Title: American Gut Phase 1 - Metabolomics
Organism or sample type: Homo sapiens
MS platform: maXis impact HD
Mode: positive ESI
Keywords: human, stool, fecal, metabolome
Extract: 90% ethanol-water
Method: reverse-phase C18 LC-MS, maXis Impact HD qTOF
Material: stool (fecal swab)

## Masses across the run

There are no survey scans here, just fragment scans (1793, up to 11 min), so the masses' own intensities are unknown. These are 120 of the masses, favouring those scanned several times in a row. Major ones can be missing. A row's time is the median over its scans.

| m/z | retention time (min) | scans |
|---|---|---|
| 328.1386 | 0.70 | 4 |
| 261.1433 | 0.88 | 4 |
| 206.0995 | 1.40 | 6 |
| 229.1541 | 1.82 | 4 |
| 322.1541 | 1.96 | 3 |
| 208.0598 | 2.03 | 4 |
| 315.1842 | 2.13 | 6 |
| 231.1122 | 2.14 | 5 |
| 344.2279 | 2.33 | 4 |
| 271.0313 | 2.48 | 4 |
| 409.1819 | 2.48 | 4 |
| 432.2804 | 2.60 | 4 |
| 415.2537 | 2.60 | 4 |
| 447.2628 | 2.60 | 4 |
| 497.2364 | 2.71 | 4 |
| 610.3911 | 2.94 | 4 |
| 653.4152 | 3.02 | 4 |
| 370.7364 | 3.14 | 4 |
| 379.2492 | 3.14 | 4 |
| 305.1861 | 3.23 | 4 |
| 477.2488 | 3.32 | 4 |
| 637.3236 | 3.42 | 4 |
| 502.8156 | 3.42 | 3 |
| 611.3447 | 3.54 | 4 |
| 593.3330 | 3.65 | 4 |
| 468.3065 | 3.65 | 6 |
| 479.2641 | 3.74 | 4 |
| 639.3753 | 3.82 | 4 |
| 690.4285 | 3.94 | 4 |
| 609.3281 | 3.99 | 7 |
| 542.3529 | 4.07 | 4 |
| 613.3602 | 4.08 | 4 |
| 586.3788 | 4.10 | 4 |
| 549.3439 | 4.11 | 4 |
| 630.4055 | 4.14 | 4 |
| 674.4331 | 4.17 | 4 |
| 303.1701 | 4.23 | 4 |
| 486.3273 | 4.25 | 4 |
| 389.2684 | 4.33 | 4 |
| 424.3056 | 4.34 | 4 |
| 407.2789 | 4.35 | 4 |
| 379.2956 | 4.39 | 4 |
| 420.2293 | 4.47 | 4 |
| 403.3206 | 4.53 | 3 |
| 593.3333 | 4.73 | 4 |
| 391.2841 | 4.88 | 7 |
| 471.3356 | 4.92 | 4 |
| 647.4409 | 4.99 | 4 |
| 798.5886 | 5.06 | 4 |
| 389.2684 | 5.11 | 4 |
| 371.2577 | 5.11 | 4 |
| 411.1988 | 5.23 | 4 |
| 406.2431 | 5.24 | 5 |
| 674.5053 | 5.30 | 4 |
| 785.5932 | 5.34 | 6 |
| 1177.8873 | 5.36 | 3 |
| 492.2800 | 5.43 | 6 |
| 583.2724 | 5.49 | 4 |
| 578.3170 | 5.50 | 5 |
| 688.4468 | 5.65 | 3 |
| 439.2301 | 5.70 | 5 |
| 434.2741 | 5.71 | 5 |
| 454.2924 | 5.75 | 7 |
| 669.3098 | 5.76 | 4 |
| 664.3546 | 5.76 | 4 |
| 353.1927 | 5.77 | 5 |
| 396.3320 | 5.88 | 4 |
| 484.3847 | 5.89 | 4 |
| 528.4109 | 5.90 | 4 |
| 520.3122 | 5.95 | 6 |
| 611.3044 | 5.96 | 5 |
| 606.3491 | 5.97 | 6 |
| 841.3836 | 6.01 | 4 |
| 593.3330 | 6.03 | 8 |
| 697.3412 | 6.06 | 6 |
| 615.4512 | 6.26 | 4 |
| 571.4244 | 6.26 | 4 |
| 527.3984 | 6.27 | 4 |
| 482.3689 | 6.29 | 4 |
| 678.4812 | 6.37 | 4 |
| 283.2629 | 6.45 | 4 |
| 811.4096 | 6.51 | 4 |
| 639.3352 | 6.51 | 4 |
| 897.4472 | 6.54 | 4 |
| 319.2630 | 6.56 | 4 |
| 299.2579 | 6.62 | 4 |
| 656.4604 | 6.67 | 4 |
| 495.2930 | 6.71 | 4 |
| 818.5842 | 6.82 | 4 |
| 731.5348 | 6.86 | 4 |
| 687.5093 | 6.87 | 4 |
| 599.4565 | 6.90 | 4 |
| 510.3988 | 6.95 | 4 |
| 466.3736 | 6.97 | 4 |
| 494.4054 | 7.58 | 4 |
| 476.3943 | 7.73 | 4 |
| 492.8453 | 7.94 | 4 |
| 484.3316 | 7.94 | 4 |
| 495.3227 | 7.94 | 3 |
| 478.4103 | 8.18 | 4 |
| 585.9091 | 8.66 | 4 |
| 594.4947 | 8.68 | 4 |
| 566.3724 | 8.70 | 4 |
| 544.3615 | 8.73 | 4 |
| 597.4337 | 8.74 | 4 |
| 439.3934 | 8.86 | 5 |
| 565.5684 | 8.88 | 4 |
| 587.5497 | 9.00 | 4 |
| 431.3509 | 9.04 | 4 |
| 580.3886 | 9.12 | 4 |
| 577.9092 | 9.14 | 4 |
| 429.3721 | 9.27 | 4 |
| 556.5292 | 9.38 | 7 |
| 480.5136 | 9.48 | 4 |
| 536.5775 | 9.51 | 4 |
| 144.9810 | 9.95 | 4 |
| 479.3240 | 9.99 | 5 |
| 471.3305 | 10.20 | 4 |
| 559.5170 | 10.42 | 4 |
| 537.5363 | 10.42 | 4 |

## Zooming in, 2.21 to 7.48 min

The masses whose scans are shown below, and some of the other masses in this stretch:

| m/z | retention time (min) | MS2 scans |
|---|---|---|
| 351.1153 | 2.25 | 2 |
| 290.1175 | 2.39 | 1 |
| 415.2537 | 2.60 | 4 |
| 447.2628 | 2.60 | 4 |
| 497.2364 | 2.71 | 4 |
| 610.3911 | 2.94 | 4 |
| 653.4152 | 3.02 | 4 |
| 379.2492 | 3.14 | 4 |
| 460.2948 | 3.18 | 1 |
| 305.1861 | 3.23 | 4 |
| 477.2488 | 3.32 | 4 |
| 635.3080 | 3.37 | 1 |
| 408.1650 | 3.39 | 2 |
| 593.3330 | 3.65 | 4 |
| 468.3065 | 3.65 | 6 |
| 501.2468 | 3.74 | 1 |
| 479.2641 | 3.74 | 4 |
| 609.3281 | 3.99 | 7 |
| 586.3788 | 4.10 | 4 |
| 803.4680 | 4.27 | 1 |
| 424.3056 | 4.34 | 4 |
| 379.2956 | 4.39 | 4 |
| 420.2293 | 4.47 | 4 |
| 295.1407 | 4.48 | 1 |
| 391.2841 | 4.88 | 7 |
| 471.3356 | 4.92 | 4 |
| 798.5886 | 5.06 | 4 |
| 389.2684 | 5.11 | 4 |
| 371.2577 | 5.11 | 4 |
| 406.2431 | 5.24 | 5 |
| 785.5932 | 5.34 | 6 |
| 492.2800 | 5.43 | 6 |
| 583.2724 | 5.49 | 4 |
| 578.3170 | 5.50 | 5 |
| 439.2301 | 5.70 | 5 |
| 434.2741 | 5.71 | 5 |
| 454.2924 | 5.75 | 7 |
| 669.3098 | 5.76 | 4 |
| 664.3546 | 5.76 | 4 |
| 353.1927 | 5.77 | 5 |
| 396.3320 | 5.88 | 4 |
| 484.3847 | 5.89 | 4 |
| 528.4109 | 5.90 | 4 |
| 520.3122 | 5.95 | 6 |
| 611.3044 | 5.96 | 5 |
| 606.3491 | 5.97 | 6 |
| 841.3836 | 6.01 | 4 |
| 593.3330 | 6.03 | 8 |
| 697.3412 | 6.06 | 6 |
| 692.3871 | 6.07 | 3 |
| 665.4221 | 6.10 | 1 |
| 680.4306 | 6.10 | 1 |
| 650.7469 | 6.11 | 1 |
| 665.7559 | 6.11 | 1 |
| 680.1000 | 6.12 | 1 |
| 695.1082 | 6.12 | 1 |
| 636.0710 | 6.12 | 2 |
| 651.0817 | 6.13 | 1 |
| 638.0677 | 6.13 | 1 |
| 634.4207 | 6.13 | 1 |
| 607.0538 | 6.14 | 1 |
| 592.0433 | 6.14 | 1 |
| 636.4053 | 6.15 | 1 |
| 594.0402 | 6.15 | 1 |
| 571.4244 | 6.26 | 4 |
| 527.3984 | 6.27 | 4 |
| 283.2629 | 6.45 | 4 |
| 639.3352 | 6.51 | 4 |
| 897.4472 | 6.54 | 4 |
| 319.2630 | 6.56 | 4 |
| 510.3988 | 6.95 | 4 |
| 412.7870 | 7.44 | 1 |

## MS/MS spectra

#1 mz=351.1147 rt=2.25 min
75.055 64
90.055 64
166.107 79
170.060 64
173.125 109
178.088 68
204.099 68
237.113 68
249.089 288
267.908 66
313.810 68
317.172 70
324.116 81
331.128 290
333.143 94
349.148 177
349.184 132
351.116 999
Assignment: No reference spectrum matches. No formula scored well. Fragments with one fitting formula: 90.055 C3H8NO2+, 75.055 C2H7N2O+.

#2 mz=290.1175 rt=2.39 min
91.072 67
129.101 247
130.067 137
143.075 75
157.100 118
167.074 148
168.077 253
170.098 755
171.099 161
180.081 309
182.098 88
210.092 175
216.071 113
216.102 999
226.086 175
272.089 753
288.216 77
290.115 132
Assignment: Best ion formula, uncertain: C19H16NO2+.

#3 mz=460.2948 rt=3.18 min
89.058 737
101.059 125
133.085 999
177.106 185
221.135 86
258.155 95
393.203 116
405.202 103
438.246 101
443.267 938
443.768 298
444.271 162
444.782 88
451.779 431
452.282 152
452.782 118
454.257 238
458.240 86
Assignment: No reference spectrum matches. No formula scored well. Precursor loses NH3 to 443.267. Fragments with one fitting formula: 89.058 C4H9O2+.

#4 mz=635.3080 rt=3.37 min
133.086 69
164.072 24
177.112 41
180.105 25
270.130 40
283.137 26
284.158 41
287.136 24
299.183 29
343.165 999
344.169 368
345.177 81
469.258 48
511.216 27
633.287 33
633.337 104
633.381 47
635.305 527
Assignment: Best ion formula, uncertain: C34H43N4O8+. The call may need more than this one scan. Confidence 0.58.

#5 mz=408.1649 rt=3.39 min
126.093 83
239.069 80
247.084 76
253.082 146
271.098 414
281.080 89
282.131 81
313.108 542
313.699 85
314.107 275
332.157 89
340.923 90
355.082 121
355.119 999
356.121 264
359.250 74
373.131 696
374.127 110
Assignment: Best ion formula, uncertain: C20H26NO8+.

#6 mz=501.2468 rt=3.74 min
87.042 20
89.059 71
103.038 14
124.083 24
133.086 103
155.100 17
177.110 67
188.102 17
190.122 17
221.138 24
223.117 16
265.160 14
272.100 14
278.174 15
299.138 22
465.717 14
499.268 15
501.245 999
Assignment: Ion formula C26H38NaO8+; adduct and structure open. Another ion of the same compound would help confirm this.

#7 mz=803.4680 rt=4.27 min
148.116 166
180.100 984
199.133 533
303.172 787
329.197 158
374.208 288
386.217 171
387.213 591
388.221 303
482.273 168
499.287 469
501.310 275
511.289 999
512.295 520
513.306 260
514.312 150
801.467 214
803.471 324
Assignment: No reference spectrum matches. No formula scored well.

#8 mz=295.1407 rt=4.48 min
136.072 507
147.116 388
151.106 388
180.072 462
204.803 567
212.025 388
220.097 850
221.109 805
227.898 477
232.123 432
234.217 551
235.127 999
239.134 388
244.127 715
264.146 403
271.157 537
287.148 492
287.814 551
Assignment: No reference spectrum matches. No formula scored well. Fragments with one fitting formula: 151.106 C5H15N2O3+, 147.116 C11H15+.

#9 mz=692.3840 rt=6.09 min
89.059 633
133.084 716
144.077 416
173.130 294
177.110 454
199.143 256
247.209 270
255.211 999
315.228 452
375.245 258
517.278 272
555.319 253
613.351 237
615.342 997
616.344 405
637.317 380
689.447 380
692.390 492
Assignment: Fragment formulas: 255.211 C19H27+, 133.084 C6H13O3+. Best ion formula, uncertain: C33H58NO14+. Confidence 0.65.

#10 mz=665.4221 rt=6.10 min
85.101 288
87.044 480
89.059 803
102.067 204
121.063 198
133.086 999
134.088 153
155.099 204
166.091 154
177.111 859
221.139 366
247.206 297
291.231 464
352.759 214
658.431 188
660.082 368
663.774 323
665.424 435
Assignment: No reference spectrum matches. No formula scored well. Fragments with one fitting formula: 133.086 C6H13O3+, 89.059 C4H9O2+, 87.044 C4H7O2+, 85.101 C6H13+.

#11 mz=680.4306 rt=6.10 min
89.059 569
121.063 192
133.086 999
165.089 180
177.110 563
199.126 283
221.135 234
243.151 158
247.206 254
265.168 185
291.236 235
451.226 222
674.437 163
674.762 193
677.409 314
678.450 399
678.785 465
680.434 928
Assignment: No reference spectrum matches. No formula scored well. Fragments with one fitting formula: 133.086 C6H13O3+, 89.059 C4H9O2+.

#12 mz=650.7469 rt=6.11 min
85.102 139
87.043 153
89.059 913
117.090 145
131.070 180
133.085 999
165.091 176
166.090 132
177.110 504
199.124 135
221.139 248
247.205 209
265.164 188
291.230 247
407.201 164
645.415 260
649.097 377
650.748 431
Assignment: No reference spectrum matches. No formula scored well. Fragments with one fitting formula: 131.070 C6H11O3+, 89.059 C4H9O2+, 87.043 C4H7O2+, 85.102 C6H13+.

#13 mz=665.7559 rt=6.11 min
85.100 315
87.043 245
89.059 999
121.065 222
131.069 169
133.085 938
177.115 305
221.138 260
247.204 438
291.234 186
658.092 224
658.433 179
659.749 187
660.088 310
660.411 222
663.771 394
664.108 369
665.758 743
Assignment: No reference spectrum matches. No formula scored well. Fragments with one fitting formula: 89.059 C4H9O2+, 87.043 C4H7O2+.

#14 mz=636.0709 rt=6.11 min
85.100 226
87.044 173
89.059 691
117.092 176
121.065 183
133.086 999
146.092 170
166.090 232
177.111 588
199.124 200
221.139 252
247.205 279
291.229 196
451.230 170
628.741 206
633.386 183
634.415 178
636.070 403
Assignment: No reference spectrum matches. No formula scored well. Fragments with one fitting formula: 121.065 C8H9O+, 89.059 C4H9O2+, 87.044 C4H7O2+, 85.100 C6H13+.

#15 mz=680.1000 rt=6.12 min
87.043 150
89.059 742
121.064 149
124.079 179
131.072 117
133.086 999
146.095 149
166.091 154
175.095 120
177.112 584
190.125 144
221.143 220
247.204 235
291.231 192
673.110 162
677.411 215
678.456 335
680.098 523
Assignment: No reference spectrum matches. No formula scored well. Fragments with one fitting formula: 89.059 C4H9O2+, 87.043 C4H7O2+.

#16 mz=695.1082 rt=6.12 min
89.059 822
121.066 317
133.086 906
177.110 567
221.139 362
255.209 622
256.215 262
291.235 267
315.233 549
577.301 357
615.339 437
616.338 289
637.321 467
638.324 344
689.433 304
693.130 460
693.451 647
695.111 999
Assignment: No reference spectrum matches. No formula scored well. Fragments with one fitting formula: 89.059 C4H9O2+.

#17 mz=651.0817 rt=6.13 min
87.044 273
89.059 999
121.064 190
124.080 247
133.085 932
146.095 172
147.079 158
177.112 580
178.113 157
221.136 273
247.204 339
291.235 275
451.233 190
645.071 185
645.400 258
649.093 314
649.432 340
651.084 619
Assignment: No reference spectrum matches. No formula scored well. Fragments with one fitting formula: 146.095 C10H12N+, 89.059 C4H9O2+, 87.044 C4H7O2+.

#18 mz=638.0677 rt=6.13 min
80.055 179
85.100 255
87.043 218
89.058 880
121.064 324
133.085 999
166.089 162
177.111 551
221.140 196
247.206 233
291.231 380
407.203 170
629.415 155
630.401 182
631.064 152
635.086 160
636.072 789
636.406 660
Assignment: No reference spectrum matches. No formula scored well. Fragments with one fitting formula: 89.058 C4H9O2+, 87.043 C4H7O2+, 85.100 C6H13+.

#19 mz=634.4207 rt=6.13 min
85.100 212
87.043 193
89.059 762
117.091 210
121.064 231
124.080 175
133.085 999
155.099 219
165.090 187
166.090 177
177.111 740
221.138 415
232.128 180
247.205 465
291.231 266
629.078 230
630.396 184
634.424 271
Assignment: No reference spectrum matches. No formula scored well. Fragments with one fitting formula: 89.059 C4H9O2+, 87.043 C4H7O2+, 85.100 C6H13+.

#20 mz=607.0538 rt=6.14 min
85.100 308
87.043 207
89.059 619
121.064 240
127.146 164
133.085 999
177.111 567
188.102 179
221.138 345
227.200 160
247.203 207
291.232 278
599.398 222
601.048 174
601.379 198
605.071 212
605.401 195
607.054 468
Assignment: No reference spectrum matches. No formula scored well. Fragments with one fitting formula: 89.059 C4H9O2+, 85.100 C6H13+.

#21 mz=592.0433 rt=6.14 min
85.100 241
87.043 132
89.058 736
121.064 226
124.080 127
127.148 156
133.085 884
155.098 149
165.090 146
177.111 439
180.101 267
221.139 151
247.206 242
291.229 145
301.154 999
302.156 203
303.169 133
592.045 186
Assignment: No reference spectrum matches. No formula scored well. Fragments with one fitting formula: 127.148 C9H19+, 89.058 C4H9O2+, 87.043 C4H7O2+, 85.100 C6H13+.

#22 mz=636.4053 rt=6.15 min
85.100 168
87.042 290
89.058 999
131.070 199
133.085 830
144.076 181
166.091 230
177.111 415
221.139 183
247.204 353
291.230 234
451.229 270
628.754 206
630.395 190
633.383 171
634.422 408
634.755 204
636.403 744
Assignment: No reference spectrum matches. No formula scored well. Fragments with one fitting formula: 89.058 C4H9O2+, 85.100 C6H13+.

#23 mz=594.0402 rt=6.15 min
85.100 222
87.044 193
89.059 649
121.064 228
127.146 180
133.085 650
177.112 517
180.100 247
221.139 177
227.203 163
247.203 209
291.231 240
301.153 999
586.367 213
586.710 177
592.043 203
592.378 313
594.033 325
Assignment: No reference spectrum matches. No formula scored well. Fragments with one fitting formula: 89.059 C4H9O2+, 87.044 C4H7O2+, 85.100 C6H13+.

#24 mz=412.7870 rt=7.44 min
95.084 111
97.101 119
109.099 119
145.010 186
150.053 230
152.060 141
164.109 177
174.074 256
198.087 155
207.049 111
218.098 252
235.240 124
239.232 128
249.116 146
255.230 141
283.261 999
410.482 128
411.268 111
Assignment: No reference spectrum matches. No formula scored well. Fragments with one fitting formula: 97.101 C7H13+.

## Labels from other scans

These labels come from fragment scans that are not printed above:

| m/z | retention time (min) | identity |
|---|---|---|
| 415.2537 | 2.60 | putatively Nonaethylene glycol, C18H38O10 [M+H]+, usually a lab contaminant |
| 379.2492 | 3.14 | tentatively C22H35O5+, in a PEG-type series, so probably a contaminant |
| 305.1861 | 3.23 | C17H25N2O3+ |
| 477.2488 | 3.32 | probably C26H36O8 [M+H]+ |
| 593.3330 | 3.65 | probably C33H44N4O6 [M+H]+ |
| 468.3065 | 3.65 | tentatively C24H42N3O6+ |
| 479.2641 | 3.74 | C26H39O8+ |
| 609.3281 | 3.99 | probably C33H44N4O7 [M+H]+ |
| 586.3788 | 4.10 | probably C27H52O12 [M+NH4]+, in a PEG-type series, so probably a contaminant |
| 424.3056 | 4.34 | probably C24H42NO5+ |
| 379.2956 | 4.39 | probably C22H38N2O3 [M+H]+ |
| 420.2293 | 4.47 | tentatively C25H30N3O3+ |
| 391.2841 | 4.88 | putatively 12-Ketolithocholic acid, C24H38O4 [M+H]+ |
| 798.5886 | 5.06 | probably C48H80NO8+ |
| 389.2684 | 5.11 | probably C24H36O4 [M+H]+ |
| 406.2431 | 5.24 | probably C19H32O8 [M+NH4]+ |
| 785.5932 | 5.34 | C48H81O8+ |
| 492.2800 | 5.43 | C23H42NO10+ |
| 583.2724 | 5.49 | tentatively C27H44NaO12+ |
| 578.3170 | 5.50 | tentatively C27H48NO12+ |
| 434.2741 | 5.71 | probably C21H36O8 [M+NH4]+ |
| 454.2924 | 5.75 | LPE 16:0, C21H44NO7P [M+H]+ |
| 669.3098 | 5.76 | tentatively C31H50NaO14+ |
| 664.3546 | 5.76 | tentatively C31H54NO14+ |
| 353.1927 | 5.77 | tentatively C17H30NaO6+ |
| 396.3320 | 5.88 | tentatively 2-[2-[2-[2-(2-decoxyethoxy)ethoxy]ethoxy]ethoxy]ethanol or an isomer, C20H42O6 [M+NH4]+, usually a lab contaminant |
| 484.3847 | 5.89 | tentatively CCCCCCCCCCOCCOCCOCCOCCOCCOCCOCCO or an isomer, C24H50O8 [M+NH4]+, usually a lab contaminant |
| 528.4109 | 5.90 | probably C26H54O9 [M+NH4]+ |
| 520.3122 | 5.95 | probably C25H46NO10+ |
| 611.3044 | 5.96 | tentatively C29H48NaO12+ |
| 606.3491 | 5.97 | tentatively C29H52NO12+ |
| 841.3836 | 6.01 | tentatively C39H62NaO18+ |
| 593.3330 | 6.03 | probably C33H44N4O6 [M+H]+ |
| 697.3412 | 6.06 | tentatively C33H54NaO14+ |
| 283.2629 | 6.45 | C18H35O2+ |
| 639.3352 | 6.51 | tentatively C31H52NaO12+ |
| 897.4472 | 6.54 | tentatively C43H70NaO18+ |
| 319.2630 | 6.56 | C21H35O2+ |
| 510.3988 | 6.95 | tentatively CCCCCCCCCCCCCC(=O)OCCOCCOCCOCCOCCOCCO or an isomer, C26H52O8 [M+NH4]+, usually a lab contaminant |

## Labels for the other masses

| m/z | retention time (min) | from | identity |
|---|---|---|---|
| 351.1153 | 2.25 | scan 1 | no label |
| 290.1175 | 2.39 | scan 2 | tentatively C19H16NO2+ |
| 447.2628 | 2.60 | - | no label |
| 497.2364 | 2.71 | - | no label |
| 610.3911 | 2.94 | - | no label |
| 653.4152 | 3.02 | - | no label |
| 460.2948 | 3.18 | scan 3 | no label |
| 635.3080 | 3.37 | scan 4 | tentatively C34H43N4O8+ |
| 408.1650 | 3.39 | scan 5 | tentatively C20H26NO8+ |
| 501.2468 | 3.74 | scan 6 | probably C26H38NaO8+ |
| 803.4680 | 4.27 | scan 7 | no label |
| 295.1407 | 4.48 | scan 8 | no label |
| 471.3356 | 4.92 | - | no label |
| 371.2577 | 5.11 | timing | probably [M+H-H2O]+ of the molecule that gives 389.2684 (C24H36O4) |
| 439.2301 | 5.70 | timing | probably [M+Na]+ of the molecule that gives 434.2741 (C21H36O8) |
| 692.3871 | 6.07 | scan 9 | tentatively C33H58NO14+ |
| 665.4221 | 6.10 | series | probably an ethoxylated polymer, one of a series with steps of C2H4O |
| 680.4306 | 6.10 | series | probably an ethoxylated polymer, one of a series with steps of C2H4O |
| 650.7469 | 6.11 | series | probably an ethoxylated polymer, one of a series with steps of C2H4O |
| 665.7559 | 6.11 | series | probably an ethoxylated polymer, one of a series with steps of C2H4O |
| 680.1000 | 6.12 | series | probably an ethoxylated polymer, one of a series with steps of C2H4O |
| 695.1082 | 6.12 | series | probably an ethoxylated polymer, one of a series with steps of C2H4O |
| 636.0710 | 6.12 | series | probably an ethoxylated polymer, one of a series with steps of C2H4O |
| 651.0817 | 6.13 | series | probably an ethoxylated polymer, one of a series with steps of C2H4O |
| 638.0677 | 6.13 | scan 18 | no label |
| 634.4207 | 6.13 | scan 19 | no label |
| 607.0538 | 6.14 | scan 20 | no label |
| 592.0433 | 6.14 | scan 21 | no label |
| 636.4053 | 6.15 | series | probably an ethoxylated polymer, one of a series with steps of C2H4O |
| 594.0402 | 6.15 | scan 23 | no label |
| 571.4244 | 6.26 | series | probably an ethoxylated polymer, one of a series with steps of C2H4O |
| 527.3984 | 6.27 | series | probably an ethoxylated polymer, one of a series with steps of C2H4O |
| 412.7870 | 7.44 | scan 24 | no label |

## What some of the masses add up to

- At 5.11 min, 2 masses probably come from one molecule, C24H36O4: 389.2684 [M+H]+ and 371.2577 [M+H-H2O]+.
- At 5.71 min, 2 masses probably come from one molecule, C21H36O8: 434.2741 [M+NH4]+ and 439.2301 [M+Na]+.